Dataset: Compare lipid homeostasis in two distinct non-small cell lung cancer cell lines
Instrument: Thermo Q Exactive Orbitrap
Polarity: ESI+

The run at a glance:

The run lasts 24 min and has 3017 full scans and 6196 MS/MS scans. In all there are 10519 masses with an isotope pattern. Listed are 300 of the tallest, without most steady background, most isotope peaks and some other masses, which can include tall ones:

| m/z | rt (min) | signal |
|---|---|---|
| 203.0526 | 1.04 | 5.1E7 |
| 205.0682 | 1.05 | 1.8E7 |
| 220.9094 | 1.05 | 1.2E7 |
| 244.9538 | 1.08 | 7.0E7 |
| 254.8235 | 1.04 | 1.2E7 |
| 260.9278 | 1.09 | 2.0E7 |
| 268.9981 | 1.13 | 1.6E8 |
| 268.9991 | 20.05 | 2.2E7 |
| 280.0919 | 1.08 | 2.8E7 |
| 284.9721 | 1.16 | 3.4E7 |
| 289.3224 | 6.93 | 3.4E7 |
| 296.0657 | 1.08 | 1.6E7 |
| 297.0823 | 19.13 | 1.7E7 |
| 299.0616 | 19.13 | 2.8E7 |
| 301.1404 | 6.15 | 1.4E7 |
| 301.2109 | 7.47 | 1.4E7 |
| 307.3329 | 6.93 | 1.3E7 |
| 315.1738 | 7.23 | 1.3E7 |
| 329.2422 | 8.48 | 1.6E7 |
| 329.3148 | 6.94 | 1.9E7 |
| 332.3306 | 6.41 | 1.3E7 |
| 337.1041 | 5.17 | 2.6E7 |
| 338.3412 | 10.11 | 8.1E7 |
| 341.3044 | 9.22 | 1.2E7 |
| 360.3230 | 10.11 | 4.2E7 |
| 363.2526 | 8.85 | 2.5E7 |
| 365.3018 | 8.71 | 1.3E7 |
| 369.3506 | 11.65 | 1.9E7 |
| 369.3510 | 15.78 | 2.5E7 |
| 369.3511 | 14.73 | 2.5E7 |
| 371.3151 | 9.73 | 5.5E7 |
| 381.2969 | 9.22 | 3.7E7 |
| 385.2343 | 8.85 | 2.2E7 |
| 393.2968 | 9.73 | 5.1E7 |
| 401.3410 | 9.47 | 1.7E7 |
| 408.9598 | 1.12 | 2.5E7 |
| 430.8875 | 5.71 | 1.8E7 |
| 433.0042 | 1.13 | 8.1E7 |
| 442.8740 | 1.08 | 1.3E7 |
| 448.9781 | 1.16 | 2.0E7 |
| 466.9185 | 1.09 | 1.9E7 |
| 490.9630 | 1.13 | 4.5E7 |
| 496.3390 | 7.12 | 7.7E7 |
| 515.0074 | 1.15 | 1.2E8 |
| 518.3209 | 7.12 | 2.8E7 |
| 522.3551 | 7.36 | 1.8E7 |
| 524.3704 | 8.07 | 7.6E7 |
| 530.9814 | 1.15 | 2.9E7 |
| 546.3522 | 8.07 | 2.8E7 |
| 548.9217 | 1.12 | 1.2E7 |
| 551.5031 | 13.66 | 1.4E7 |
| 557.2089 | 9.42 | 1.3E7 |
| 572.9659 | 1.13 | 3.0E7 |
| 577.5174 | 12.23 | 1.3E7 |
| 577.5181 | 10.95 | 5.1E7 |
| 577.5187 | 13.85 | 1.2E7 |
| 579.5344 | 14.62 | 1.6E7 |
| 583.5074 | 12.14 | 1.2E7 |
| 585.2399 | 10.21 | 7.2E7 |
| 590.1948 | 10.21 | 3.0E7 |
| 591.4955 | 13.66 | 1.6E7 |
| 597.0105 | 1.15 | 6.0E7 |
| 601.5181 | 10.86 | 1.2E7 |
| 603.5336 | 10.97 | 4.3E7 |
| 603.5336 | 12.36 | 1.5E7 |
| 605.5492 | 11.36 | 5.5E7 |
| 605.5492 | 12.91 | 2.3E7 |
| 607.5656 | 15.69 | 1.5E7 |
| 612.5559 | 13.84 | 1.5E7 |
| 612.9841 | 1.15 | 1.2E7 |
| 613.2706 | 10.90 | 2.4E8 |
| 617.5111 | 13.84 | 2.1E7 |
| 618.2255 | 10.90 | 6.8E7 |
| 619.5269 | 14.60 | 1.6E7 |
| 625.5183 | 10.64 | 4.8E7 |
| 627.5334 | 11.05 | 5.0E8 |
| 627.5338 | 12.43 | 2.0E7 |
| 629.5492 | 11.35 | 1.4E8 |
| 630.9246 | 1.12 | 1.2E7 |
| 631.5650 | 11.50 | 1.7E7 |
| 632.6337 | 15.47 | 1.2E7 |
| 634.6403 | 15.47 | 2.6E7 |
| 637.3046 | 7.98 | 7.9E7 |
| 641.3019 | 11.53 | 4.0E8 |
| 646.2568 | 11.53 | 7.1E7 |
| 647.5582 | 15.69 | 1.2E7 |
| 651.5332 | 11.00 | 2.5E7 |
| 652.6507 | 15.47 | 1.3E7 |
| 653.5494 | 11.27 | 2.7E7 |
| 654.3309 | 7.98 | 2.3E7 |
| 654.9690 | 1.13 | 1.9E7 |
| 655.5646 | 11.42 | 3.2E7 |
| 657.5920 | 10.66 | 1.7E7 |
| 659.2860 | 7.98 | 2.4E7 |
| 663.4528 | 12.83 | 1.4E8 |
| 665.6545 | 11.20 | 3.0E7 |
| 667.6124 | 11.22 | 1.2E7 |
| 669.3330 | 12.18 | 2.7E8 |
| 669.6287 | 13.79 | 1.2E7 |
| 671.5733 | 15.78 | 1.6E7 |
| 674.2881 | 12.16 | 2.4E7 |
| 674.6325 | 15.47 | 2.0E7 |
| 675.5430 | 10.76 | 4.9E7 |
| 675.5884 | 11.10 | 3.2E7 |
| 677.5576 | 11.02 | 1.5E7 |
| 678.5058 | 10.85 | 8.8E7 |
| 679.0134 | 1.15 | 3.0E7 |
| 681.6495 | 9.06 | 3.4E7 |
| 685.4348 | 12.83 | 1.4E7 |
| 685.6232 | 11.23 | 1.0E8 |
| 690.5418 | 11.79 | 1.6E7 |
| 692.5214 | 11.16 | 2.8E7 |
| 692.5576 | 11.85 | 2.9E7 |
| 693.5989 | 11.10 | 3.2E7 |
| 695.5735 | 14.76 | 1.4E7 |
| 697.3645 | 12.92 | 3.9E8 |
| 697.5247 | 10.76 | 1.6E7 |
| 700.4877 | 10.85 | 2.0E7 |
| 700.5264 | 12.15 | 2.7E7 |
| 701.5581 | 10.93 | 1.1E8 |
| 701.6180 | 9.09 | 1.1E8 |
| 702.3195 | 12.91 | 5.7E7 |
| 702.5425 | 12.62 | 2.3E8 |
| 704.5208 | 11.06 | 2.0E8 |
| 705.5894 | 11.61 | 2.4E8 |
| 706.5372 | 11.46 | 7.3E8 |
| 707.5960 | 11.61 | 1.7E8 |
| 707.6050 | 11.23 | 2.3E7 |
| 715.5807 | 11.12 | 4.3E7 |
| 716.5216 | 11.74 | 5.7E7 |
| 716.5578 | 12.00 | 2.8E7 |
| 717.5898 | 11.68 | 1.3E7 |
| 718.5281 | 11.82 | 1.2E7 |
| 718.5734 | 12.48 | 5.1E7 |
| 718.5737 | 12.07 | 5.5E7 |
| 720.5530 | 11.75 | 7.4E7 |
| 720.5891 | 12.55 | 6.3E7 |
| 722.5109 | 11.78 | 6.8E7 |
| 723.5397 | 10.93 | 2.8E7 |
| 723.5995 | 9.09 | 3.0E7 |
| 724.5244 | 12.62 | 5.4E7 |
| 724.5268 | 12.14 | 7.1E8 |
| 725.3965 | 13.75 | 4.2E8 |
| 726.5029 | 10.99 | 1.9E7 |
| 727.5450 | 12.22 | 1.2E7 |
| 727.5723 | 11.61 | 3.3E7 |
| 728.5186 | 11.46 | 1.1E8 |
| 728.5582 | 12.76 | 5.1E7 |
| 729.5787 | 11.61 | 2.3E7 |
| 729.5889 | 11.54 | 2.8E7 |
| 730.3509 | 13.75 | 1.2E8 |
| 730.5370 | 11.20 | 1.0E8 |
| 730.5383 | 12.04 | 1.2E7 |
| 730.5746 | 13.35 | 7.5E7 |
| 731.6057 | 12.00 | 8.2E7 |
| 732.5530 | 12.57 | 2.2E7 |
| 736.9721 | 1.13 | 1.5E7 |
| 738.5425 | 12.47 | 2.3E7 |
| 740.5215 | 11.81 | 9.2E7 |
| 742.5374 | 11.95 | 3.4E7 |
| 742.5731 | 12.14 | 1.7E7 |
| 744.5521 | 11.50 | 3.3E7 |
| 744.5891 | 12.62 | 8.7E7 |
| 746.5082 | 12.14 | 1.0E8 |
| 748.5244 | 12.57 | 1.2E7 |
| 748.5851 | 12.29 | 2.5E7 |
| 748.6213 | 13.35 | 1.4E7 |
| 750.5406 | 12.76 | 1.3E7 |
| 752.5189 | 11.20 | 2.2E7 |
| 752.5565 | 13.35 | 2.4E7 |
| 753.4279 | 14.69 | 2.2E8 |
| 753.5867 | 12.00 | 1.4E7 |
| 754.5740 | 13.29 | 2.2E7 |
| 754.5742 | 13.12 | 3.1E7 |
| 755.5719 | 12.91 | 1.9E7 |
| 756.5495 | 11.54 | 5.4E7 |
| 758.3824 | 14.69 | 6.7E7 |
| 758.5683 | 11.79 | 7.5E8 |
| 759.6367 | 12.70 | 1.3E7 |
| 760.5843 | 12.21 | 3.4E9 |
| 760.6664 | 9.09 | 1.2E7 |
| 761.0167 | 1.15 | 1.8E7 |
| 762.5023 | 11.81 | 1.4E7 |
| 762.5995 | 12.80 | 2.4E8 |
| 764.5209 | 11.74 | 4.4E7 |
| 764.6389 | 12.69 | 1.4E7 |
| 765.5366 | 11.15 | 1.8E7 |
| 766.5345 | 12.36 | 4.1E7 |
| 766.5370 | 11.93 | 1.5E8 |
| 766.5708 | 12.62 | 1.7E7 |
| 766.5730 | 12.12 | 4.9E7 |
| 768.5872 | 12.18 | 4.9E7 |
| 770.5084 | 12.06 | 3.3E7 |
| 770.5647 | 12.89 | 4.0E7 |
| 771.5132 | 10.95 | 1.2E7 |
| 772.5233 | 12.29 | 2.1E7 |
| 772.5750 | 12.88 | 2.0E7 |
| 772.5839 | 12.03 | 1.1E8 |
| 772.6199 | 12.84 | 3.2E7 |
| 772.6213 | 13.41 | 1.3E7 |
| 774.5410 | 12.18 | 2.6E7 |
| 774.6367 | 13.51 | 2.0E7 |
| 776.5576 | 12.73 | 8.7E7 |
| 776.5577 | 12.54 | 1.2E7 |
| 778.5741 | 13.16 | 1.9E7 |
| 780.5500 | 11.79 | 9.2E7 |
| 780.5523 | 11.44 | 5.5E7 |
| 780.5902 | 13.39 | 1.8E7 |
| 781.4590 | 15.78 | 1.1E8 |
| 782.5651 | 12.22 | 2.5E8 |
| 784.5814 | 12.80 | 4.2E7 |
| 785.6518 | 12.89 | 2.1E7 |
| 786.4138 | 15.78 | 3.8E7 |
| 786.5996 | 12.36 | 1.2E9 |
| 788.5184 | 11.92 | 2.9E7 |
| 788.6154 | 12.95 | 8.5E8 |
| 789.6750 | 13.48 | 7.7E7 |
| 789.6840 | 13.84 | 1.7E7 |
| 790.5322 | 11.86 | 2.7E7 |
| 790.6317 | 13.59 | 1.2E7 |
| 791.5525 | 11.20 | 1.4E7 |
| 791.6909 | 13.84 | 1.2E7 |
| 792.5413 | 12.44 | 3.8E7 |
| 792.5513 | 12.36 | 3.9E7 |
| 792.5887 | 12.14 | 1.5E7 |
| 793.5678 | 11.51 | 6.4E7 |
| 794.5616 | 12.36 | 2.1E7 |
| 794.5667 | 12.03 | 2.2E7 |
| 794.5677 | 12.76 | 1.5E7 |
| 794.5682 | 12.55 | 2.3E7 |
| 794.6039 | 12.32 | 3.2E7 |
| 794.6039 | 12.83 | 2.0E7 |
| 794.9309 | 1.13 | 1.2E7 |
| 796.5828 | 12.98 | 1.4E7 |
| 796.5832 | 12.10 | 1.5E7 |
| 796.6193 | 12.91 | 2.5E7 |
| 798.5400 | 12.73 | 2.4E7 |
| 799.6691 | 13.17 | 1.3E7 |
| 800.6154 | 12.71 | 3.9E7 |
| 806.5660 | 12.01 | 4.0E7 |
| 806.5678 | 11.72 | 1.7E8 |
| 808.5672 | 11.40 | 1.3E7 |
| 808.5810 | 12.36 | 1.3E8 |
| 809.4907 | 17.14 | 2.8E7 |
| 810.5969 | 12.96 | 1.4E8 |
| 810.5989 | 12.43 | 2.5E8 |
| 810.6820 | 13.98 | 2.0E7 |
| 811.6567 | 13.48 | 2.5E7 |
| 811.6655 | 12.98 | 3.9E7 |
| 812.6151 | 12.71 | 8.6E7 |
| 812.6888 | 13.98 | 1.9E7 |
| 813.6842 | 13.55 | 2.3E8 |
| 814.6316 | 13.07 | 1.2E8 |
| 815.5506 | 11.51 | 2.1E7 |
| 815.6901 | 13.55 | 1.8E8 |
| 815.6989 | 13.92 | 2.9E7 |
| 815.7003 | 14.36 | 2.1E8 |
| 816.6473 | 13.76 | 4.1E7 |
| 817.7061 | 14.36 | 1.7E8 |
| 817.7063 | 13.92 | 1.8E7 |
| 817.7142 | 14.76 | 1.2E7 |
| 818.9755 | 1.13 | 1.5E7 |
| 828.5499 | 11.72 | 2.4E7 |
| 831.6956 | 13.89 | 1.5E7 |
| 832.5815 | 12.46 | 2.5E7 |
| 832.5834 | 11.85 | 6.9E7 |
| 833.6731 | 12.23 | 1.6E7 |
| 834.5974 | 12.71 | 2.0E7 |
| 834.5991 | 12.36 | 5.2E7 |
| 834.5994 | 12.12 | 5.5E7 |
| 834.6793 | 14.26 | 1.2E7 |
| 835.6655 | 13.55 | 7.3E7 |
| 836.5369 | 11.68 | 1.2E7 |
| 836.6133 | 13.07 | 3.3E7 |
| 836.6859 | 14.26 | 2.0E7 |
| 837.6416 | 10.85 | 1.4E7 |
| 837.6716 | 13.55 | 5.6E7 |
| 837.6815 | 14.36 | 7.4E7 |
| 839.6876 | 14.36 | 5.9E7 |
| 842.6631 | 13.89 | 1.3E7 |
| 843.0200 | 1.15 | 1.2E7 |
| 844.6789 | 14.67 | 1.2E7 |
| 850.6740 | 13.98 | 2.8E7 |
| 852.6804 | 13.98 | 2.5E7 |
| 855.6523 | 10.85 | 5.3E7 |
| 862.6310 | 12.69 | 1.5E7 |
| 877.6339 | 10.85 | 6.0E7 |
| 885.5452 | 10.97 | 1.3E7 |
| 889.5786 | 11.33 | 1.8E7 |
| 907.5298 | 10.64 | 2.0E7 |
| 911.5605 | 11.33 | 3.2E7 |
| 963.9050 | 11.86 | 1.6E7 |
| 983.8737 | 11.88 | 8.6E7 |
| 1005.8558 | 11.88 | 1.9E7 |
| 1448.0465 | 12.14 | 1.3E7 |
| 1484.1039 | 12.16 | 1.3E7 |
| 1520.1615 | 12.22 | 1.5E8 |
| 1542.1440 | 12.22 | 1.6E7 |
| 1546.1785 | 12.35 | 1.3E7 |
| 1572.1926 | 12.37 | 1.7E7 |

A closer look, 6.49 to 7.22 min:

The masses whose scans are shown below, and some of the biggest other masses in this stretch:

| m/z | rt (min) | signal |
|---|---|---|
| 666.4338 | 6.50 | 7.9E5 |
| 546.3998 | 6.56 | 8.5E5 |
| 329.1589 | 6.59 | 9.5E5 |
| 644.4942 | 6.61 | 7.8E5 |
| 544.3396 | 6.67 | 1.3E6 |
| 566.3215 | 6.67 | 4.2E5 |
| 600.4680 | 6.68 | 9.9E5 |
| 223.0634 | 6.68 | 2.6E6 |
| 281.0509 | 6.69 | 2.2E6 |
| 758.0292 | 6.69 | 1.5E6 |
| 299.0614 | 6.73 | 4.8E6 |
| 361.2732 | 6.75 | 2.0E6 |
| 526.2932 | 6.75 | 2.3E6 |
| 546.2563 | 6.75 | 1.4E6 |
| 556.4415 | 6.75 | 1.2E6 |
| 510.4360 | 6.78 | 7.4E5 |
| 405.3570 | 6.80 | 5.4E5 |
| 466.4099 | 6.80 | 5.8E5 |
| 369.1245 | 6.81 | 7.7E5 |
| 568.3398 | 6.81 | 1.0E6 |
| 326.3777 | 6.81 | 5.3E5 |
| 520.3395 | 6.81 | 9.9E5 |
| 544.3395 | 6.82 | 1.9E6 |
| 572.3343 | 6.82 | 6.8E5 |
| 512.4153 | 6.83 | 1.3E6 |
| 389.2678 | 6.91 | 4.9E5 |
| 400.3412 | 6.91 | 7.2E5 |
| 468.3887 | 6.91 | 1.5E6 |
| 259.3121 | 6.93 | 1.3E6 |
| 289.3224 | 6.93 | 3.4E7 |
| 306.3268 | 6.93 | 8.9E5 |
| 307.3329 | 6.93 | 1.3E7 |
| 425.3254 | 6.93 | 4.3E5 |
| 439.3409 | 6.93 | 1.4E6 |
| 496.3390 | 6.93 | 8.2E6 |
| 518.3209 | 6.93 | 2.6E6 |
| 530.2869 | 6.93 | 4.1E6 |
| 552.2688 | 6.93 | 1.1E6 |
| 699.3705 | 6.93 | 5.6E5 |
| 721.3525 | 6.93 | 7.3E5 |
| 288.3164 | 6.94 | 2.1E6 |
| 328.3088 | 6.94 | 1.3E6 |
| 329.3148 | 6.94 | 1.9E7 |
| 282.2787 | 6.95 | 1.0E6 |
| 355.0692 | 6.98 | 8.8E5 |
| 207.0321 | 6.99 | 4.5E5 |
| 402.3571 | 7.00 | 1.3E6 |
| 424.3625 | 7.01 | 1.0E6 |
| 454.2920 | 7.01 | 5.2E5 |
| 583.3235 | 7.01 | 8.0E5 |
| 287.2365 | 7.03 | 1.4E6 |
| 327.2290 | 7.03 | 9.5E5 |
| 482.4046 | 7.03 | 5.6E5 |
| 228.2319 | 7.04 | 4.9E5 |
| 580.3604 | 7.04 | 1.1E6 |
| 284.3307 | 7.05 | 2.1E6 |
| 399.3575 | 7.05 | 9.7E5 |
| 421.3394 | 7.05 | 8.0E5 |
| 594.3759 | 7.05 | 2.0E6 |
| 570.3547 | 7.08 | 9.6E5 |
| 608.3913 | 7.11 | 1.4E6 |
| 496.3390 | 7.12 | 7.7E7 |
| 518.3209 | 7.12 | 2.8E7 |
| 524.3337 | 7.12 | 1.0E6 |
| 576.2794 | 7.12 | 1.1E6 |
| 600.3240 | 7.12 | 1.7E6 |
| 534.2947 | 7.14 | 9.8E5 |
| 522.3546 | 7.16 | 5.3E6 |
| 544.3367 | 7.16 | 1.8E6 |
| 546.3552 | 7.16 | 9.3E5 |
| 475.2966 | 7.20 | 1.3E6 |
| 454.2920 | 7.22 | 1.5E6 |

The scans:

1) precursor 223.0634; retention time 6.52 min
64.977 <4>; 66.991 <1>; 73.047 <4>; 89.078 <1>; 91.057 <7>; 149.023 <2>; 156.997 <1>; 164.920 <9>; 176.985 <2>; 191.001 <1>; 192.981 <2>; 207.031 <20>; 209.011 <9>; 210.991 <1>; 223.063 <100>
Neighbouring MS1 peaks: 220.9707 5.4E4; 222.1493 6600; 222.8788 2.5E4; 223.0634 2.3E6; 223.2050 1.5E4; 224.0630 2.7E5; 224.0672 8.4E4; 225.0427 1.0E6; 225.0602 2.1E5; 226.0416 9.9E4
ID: Reads as siloxane background ion. Confidence 0.95.

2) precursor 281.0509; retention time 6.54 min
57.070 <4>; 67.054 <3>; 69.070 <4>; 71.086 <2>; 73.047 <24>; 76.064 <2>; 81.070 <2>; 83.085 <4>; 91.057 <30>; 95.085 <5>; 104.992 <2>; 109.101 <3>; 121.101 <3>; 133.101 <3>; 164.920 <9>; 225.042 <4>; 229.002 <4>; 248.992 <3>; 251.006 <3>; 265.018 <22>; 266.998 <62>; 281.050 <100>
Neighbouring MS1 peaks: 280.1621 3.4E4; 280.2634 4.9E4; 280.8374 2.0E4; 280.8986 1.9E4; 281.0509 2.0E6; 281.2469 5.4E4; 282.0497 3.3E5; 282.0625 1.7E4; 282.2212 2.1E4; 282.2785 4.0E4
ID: Reads as siloxane background ion. Confidence 0.95.

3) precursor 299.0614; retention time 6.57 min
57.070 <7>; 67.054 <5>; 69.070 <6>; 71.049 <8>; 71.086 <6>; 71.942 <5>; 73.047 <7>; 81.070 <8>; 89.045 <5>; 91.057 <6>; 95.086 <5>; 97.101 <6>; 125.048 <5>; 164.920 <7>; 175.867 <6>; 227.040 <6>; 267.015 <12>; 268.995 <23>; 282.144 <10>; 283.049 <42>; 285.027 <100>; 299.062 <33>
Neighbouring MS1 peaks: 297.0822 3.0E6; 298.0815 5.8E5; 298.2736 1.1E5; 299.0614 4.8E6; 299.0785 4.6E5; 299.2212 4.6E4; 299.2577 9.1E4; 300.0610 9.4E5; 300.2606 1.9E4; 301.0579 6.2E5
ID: Fragments with one fitting formula: 97.101 C7H13+, 95.086 C7H11+, 81.070 C6H9+, 71.086 C5H11+, 71.049 C4H7O+, 69.070 C5H9+, 57.070 C4H9+. No confident formula. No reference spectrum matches.

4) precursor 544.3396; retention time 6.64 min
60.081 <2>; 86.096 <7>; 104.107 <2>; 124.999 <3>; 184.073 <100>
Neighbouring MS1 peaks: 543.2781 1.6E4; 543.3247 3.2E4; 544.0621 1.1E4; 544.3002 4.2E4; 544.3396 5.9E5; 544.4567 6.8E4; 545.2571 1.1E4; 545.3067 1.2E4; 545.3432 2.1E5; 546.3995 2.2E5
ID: Fragments are those of a lysophosphatidylcholine. Mass fits LPC 20:4, C28H50NO7P, as [M+H]+. The chain is known only by its carbons and double bonds.
Peak assignments: 184.073: C5H15NO4P+; 86.096: C5H12N+

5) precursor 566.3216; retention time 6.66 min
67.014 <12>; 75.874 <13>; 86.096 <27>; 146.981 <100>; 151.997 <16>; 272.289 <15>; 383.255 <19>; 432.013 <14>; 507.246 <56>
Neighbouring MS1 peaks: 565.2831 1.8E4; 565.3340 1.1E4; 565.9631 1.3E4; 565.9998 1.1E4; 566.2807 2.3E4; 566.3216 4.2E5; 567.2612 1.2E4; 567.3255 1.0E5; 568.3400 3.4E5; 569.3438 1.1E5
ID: Appears at about the same time as scan 4, and the two masses fit one molecule, C28H50NO7P, as [M+H]+ there and [M+Na]+ here. Probably LPC 20:4, C28H50NO7P, as [M+Na]+. Confidence 0.85.
Peak assignments: 507.246: C25H41NaO7P+ (C3H9N lost); 146.981: C2H5NaO4P+; 86.096: C5H12N+

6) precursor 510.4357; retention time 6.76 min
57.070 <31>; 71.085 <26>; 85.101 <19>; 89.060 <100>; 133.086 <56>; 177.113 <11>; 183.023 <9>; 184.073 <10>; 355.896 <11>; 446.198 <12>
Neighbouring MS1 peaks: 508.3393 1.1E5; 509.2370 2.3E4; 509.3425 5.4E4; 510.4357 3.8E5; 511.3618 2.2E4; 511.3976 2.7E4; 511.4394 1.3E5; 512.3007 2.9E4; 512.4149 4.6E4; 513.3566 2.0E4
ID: [M+NH4]+ of C27H56O7; a weak lead is CCCCCCCCCCCCCCCOCCOCCOCCOCCOCCOCCO or something close to it. Confidence 0.53.
Peak assignments: 85.101: C6H13+; 71.085: C5H11+; 57.070: C4H9+
Possible structures for C27H56O7 [M+NH4]+ (probability): CCCCCCCCCCCCCCCOCCOCCOCCOCCOCCOCCO, p=0.38; something else, p=0.62

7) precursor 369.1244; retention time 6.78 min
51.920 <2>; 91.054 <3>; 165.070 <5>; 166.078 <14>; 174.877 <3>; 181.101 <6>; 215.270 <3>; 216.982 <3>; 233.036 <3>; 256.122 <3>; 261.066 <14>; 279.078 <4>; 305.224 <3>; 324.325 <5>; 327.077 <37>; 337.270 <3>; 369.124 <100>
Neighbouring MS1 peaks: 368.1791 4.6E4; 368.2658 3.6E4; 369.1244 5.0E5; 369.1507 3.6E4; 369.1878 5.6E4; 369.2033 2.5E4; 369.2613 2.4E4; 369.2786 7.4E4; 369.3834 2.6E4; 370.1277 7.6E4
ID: Ion C21H22O4P+, likely [M+H]+ of C21H21O4P; structure open. Confidence 0.97.
Peak assignments: 369.124: C21H22O4P+ precursor; 327.077: C18H16O4P+ (C3H6 lost); 279.078: C14H16O4P+ (C7H6 lost); 261.066: C14H14O3P+; 233.036: C12H10O3P+; 181.101: C14H13+; 166.078: C13H10+•; 165.070: C13H9+; 91.054: C7H7+

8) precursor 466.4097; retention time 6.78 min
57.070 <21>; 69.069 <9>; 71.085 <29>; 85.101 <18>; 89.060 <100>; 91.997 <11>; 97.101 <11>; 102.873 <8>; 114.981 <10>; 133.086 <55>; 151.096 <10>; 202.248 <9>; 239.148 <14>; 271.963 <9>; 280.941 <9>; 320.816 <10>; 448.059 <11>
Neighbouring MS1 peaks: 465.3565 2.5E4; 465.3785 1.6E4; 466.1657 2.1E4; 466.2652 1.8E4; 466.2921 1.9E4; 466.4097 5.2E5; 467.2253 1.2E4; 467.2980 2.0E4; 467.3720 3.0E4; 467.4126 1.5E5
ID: [M+NH4]+ of C25H52O6; a weak lead is CCCCCCCCCCCCCCCOCCOCCOCCOCCOCCO or something close to it. Confidence 0.54.
Peak assignments: 239.148: C10H23O6+; 151.096: C6H15O4+; 97.101: C7H13+; 85.101: C6H13+; 71.085: C5H11+; 69.069: C5H9+; 57.070: C4H9+

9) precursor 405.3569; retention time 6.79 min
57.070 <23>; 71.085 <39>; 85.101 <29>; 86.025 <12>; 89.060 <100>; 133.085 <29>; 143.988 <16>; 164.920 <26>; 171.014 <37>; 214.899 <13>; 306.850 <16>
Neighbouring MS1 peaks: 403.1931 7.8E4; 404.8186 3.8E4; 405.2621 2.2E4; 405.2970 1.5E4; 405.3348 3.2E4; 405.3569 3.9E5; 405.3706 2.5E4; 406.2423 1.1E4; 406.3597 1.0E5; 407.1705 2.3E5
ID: [M+H]+ of C23H48O5; a weak lead is 2-[2-[2-(2-pentadecoxyethoxy)ethoxy]ethoxy]ethanol, CCCCCCCCCCCCCCCOCCOCCOCCOCCO or something close to it. Confidence 0.63.
Peak assignments: 85.101: C6H13+; 71.085: C5H11+; 57.070: C4H9+

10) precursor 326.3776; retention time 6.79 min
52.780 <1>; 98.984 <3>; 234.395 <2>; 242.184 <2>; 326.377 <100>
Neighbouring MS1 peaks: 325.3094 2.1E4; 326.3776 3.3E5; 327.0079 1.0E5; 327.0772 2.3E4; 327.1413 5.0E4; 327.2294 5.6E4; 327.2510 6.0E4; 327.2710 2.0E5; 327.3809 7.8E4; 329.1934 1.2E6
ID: Composition C22H48N+; not identified further. A better scan would help confirm this.

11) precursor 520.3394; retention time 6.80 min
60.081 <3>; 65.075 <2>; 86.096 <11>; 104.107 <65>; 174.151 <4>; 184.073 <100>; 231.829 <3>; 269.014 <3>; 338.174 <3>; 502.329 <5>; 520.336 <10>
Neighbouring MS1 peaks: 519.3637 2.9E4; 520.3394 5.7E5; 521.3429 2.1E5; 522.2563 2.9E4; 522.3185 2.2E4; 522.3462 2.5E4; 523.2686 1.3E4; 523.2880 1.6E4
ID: Level 3: LPC 18:2 | C26H50NO7P | [M+H]+. The chain is known only by its carbons and double bonds.
Peak assignments: 520.336: C26H51NO7P+ precursor; 502.329: C26H49NO6P+ (H2O lost); 184.073: C5H15NO4P+; 104.107: C5H14NO+; 86.096: C5H12N+

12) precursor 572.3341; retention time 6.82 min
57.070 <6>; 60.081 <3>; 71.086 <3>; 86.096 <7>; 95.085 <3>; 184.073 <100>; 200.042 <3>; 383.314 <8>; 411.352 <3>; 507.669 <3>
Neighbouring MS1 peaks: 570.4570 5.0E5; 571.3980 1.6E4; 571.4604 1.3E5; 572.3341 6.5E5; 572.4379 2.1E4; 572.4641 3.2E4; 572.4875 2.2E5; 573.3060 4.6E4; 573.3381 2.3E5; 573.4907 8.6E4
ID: Tentative composition C29H51NO8P+. Confidence 0.64.
Peak assignments: 383.314: C23H43O4+; 184.073: C5H15NO4P+; 86.096: C5H12N+; 57.070: C4H9+

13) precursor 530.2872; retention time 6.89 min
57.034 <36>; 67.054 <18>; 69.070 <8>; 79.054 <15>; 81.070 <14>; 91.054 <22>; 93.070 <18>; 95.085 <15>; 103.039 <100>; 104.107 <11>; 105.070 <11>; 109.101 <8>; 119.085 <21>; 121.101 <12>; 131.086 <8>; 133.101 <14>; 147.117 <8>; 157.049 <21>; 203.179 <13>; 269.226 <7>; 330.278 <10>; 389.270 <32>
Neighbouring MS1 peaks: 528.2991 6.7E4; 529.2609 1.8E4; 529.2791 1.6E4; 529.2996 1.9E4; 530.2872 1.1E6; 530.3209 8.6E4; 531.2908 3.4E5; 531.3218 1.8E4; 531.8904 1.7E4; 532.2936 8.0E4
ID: Tentative composition C26H45NO8P+.
Peak assignments: 330.278: C22H36NO+; 269.226: C20H29+; 203.179: C15H23+; 157.049: C7H9O4+; 147.117: C11H15+; 133.101: C10H13+; 131.086: C10H11+; 121.101: C9H13+; 119.085: C9H11+; 109.101: C8H13+; 105.070: C8H9+; 104.107: C5H14NO+; 103.039: C4H7O3+; 95.085: C7H11+; 93.070: C7H9+; 91.054: C7H7+; 81.070: C6H9+; 79.054: C6H7+; 69.070: C5H9+; 67.054: C5H7+; 57.034: C3H5O+

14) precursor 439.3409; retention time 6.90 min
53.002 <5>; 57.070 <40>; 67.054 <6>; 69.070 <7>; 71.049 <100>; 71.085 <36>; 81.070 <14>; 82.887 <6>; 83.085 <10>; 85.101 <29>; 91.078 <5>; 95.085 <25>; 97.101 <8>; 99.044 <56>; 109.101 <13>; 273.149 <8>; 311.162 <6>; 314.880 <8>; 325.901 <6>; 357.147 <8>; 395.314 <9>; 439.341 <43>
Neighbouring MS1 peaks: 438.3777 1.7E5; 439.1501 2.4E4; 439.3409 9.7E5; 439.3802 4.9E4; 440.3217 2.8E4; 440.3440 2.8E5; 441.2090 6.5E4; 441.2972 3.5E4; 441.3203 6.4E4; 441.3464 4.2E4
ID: Composition C26H47O5+; not identified further. Confidence 0.97.
Peak assignments: 439.341: C26H47O5+ precursor; 395.314: C24H43O4+ (C2H4O lost); 109.101: C8H13+; 99.044: C5H7O2+; 97.101: C7H13+; 95.085: C7H11+; 85.101: C6H13+; 83.085: C6H11+; 81.070: C6H9+; 71.085: C5H11+; 71.049: C4H7O+; 69.070: C5H9+; 67.054: C5H7+; 57.070: C4H9+; 53.002: C3HO+

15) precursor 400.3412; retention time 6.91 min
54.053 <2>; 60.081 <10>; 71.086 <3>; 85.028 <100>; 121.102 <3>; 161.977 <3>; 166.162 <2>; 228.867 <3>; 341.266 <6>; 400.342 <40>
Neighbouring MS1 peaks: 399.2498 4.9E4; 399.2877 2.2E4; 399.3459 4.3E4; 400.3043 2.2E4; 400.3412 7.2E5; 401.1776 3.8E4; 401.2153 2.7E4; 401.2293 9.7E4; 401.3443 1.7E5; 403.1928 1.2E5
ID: Lipid: CAR 16:0 (C23H45NO4, [M+H]+). Branching and the place of the chain on the backbone are not determined.
Peak assignments: 400.342: C23H46NO4+ precursor; 85.028: C4H5O2+; 60.081: C3H10N+

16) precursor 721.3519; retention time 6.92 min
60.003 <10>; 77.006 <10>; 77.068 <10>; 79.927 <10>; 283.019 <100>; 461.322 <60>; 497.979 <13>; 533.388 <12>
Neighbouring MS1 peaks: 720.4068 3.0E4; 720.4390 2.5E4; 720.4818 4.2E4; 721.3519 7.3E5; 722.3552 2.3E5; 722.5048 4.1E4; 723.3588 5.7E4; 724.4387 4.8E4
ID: A weak lead: PI 23:1;O, C32H59O14P, [M+Na]+. Another ion of the same compound would help confirm this. Confidence 0.60.
Peak assignments: 461.322: C26H46NaO5+; 283.019: C6H13NaO9P+

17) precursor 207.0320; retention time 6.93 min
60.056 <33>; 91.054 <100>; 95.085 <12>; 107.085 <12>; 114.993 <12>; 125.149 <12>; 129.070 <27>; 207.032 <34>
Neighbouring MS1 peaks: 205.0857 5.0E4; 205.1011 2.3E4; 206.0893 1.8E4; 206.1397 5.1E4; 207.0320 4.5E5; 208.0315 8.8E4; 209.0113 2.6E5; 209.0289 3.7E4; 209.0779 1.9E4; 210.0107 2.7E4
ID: Fragments with one fitting formula: 91.054 C7H7+. No confident formula. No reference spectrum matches.

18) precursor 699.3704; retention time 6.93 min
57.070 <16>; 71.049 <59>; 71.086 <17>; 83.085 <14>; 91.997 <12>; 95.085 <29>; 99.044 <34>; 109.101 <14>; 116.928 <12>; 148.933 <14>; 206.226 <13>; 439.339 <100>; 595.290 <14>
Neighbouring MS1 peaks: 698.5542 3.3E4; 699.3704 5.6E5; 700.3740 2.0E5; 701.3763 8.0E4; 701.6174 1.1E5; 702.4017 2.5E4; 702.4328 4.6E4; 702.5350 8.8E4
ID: Appears at about the same time as scan 16, and together they fit one molecule, C32H59O14P, as [M+Na]+ there and [M+H]+ here. So this ion is probably C32H60O14P+.
Peak assignments: 109.101: C8H13+; 99.044: C5H7O2+; 95.085: C7H11+; 83.085: C6H11+; 71.086: C5H11+; 71.049: C4H7O+; 57.070: C4H9+

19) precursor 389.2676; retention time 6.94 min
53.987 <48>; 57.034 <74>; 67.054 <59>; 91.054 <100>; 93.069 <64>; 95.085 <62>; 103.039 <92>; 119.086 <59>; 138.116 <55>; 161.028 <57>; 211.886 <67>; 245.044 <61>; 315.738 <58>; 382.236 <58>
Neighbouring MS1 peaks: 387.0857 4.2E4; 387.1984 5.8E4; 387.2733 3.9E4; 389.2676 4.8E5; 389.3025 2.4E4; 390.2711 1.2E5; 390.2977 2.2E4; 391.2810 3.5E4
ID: Tentative composition C24H37O4+. Confidence 0.89.
Peak assignments: 119.086: C9H11+; 103.039: C4H7O3+; 95.085: C7H11+; 93.069: C7H9+; 91.054: C7H7+; 67.054: C5H7+; 57.034: C3H5O+
Possible structures for C24H38O5 [M+H-H2O]+ (probability): Alfaprostol, COC(=O)CCCC=CCC1C(O)CC(O)C1C#CC(O)CCC1CCCCC1, p=0.17; something else, p=0.83

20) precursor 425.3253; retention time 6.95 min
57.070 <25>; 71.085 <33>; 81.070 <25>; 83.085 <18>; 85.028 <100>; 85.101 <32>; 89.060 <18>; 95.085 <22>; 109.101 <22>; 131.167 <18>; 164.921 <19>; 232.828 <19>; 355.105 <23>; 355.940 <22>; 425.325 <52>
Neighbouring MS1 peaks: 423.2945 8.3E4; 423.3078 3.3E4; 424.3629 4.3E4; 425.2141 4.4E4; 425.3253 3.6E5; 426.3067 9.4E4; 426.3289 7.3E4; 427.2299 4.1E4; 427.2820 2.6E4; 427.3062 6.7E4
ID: Tentative composition C25H45O5+. Confidence 0.64.
Peak assignments: 425.325: C25H45O5+ precursor; 109.101: C8H13+; 95.085: C7H11+; 85.101: C6H13+; 85.028: C4H5O2+; 83.085: C6H11+; 81.070: C6H9+; 71.085: C5H11+; 57.070: C4H9+

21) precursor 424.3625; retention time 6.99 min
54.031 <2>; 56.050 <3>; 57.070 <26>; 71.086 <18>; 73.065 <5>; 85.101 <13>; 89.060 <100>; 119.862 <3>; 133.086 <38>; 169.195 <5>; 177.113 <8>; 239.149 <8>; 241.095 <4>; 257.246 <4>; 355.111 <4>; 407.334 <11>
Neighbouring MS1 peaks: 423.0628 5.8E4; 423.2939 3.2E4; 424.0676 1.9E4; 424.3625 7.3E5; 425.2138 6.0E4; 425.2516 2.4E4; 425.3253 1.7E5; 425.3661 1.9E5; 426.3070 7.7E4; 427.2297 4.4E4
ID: [M+NH4]+ of C22H46O6: Laureth-5, CCCCCCCCCCCCOCCOCCOCCOCCOCCO, or an isomer much like it. Confidence 0.93. Likely class: Organooxygen compounds.
Peak assignments: 239.149: C10H23O6+; 169.195: C12H25+; 85.101: C6H13+; 73.065: C4H9O+; 71.086: C5H11+; 57.070: C4H9+
Possible structures for C22H46O6 [M+NH4]+ (probability): Laureth-5, CCCCCCCCCCCCOCCOCCOCCOCCOCCO, p=0.43; CCCCCC(C)CCCCCOCCOCCOCCOCCOCCO, p=0.07; CCCCCCCCC(C)CCOCCOCCOCCOCCOCCO, p=0.06; CCCCCCC(C)CCCCOCCOCCOCCOCCOCCO, p=0.03; something else, p=0.41

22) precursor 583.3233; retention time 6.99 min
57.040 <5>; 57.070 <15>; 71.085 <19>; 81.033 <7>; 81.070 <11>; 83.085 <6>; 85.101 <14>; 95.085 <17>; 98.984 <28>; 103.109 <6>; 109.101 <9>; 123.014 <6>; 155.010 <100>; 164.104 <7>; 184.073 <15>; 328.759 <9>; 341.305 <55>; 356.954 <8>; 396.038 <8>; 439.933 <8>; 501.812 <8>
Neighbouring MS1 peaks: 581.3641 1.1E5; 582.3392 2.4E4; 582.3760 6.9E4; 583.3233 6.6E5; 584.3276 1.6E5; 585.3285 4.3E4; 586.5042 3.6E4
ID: Probably LPI 18:0, C27H53O12P, as [M+H-H2O]+. Confidence 0.89.
Peak assignments: 341.305: C21H41O3+; 155.010: C3H8O5P+; 109.101: C8H13+; 98.984: H4O4P+; 95.085: C7H11+; 85.101: C6H13+; 83.085: C6H11+; 81.070: C6H9+; 81.033: C5H5O+; 71.085: C5H11+; 57.070: C4H9+

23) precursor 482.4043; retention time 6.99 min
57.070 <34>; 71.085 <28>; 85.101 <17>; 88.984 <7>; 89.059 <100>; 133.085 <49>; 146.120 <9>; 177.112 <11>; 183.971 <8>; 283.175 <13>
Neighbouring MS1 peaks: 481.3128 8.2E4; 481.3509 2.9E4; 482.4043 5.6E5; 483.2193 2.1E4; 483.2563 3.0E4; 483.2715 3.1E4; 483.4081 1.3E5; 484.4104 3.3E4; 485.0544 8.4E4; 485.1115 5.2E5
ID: Ion C25H56NO7+, likely [M+NH4]+ of C25H52O7; structure open. Confidence 0.97.
Peak assignments: 283.175: C12H27O7+; 85.101: C6H13+; 71.085: C5H11+; 57.070: C4H9+

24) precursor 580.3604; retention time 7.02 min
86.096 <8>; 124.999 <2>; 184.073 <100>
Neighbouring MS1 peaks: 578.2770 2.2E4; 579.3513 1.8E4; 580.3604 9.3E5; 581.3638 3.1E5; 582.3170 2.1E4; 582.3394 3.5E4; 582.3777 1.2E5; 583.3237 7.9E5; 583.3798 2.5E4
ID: Ion C28H55NO9P+, likely [M+H]+ of C28H54NO9P; structure open. Confidence 0.93.
Peak assignments: 184.073: C5H15NO4P+; 86.096: C5H12N+

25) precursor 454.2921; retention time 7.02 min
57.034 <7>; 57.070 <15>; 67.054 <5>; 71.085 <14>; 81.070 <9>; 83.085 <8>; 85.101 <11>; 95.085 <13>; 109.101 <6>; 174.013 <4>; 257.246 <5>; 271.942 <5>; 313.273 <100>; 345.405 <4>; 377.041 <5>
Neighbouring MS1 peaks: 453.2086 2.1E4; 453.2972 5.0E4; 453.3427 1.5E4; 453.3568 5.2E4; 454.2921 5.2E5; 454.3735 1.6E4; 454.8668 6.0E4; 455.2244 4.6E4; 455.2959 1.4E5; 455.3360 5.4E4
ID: Lipid: LPE 16:0 (C21H44NO7P, [M+H]+).
Peak assignments: 313.273: C19H37O3+; 109.101: C8H13+; 95.085: C7H11+; 85.101: C6H13+; 83.085: C6H11+; 81.070: C6H9+; 71.085: C5H11+; 67.054: C5H7+; 57.070: C4H9+; 57.034: C3H5O+

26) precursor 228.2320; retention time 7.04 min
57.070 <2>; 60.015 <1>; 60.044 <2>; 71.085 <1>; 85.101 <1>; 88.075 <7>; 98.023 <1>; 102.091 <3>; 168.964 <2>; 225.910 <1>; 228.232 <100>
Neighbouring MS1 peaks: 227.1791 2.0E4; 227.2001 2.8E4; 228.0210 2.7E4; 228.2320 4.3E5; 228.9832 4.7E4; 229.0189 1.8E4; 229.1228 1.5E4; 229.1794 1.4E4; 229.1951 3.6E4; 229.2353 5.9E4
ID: Ion C14H30NO+, likely [M+H]+ of C14H29NO; structure open. Confidence 0.95.
Peak assignments: 228.232: C14H30NO+ precursor; 102.091: C5H12NO+; 88.075: C4H10NO+; 85.101: C6H13+; 71.085: C5H11+; 60.044: C2H6NO+; 57.070: C4H9+
Possible structures for C14H29NO [M+H]+ (probability): N-dodecylacetamide, CCCCCCCCCCCCNC(C)=O, p=0.21; Tetradecanamide, CCCCCCCCCCCCCC(N)=O, p=0.05; something else, p=0.74

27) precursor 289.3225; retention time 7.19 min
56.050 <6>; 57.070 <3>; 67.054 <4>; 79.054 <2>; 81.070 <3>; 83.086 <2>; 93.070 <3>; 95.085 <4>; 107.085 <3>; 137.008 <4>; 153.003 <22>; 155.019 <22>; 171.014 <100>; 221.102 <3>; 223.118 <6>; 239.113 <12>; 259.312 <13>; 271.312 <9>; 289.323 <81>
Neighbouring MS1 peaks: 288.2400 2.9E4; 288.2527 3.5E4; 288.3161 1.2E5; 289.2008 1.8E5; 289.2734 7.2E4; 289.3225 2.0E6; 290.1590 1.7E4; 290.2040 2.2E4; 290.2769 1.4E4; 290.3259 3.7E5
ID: Neutral losses: CH2O to 259.312. Fragments with one fitting formula: 56.050 C3H6N+. No confident formula. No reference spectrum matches.

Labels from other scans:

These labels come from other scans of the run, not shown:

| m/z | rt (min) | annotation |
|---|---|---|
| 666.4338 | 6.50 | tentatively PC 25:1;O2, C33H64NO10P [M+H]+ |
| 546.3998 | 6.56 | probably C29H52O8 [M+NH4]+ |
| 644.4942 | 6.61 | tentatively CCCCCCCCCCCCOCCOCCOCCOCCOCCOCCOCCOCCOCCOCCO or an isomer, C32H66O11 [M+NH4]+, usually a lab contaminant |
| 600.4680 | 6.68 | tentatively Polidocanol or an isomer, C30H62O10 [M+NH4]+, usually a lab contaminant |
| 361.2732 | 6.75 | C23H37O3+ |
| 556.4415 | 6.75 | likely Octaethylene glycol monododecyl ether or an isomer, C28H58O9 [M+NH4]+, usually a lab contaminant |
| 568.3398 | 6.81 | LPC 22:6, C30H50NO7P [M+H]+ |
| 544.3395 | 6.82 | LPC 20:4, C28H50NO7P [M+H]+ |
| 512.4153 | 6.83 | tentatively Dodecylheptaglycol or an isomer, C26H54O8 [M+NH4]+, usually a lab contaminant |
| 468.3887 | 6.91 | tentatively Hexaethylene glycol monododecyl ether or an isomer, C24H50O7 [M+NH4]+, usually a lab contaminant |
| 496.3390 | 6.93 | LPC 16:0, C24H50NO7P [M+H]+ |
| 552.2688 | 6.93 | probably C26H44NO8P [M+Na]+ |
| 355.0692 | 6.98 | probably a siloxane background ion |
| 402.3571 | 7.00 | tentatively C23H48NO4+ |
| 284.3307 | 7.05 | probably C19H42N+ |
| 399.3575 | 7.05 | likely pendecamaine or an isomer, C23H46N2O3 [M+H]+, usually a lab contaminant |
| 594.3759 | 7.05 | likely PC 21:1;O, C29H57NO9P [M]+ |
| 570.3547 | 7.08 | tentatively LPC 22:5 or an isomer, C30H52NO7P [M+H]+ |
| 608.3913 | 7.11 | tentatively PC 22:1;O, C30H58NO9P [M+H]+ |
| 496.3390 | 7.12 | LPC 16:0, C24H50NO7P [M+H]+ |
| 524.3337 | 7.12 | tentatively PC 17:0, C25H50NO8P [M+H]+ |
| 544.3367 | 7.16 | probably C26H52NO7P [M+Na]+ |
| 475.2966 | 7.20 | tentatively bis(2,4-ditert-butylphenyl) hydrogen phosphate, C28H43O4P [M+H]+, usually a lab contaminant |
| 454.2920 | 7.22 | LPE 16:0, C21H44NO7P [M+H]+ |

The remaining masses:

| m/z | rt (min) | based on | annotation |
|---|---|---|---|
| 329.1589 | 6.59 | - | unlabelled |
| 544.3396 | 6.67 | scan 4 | LPC 20:4, C28H50NO7P [M+H]+ |
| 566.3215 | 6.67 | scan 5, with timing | probably [M+Na]+ of the molecule that gives 544.3396 (LPC 20:4) |
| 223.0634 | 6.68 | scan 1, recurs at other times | probably a siloxane background ion (perhaps background, or a peak's tail) |
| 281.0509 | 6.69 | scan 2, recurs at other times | probably a siloxane background ion (perhaps background, or a peak's tail) |
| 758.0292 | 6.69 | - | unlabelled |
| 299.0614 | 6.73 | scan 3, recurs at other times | unlabelled (perhaps background, or a peak's tail) |
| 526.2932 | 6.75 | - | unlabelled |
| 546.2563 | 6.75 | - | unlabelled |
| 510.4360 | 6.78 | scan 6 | tentatively CCCCCCCCCCCCCCCOCCOCCOCCOCCOCCOCCO or an isomer, C27H56O7 [M+NH4]+, usually a lab contaminant |
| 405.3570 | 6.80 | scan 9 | tentatively 2-[2-[2-(2-pentadecoxyethoxy)ethoxy]ethoxy]ethanol or an isomer, C23H48O5 [M+H]+, usually a lab contaminant |
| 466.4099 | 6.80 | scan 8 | tentatively CCCCCCCCCCCCCCCOCCOCCOCCOCCOCCO or an isomer, C25H52O6 [M+NH4]+, usually a lab contaminant |
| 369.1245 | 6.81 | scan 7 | probably C21H21O4P [M+H]+ |
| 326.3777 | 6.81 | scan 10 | probably C22H48N+ |
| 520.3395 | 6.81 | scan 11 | LPC 18:2, C26H50NO7P [M+H]+ |
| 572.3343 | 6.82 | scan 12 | tentatively C29H51NO8P+ |
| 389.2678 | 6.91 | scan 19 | tentatively C24H37O4+ |
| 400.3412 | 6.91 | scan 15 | CAR 16:0, C23H45NO4 [M+H]+ |
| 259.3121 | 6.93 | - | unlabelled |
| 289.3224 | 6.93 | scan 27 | unlabelled |
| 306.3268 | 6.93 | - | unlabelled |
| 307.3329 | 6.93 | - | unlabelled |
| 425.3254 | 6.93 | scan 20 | tentatively C25H45O5+ |
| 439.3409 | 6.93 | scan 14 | C26H47O5+ |
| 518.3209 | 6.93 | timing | probably [M+Na]+ of the molecule that gives 496.3390 (LPC 16:0) |
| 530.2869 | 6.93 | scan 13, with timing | probably [M+H]+ of the molecule that gives 552.2688 (C26H44NO8P) |
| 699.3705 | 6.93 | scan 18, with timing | probably [M+H]+ of the molecule that gives 721.3525 (tentatively PI 23:1;O) |
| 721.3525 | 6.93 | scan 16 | tentatively PI 23:1;O, C32H59O14P [M+Na]+ |
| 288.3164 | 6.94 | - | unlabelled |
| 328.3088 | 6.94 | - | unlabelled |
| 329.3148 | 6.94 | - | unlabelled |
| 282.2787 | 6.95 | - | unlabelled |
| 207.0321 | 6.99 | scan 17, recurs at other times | unlabelled (perhaps background, or a peak's tail) |
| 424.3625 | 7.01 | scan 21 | Laureth-5 or an isomer, C22H46O6 [M+NH4]+, usually a lab contaminant |
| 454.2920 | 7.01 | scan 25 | LPE 16:0, C21H44NO7P [M+H]+ |
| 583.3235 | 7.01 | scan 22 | likely LPI 18:0, C27H53O12P [M+H-H2O]+ |
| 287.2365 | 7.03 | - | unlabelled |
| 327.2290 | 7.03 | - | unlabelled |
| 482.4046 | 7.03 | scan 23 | probably C25H52O7 [M+NH4]+ |
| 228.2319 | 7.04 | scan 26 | probably C14H29NO [M+H]+ |
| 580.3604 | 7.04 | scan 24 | probably C28H54NO9P [M+H]+ |
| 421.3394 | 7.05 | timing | probably [M+Na]+ of the molecule that gives 399.3575 (likely pendecamaine or an isomer), usually a lab contaminant |
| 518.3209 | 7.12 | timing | probably [M+Na]+ of the molecule that gives 496.3390 (LPC 16:0) |
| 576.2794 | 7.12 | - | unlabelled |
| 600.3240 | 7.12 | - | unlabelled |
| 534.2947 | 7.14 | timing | probably [M+K]+ of the molecule that gives 496.3390 (LPC 16:0) |
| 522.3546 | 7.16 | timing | probably [M+H]+ of the molecule that gives 544.3367 (C26H52NO7P) |
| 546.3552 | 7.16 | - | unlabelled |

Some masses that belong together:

- At 6.67 min, 2 masses probably come from one molecule, LPC 20:4 (C28H50NO7P): 544.3396 [M+H]+ and 566.3215 [M+Na]+.
- At 6.93 min, 2 masses probably come from one molecule, LPC 16:0 (C24H50NO7P): 496.3390 [M+H]+ and 518.3209 [M+Na]+.
- At 6.93 min, 2 masses probably come from one molecule, tentatively PI 23:1;O (C32H59O14P): 721.3525 [M+Na]+ and 699.3705 [M+H]+.
- At 6.93 min, 2 masses probably come from one molecule, C26H44NO8P: 552.2688 [M+Na]+ and 530.2869 [M+H]+.
- At 7.05 min, 2 masses probably come from one molecule, likely pendecamaine or an isomer (C23H46N2O3), usually a lab contaminant: 399.3575 [M+H]+ and 421.3394 [M+Na]+.
- At 7.12 min, 3 masses probably come from one molecule, LPC 16:0 (C24H50NO7P): 496.3390 [M+H]+, 518.3209 [M+Na]+ and 534.2947 [M+K]+.
- At 7.16 min, 2 masses probably come from one molecule, C26H52NO7P: 544.3367 [M+Na]+ and 522.3546 [M+H]+.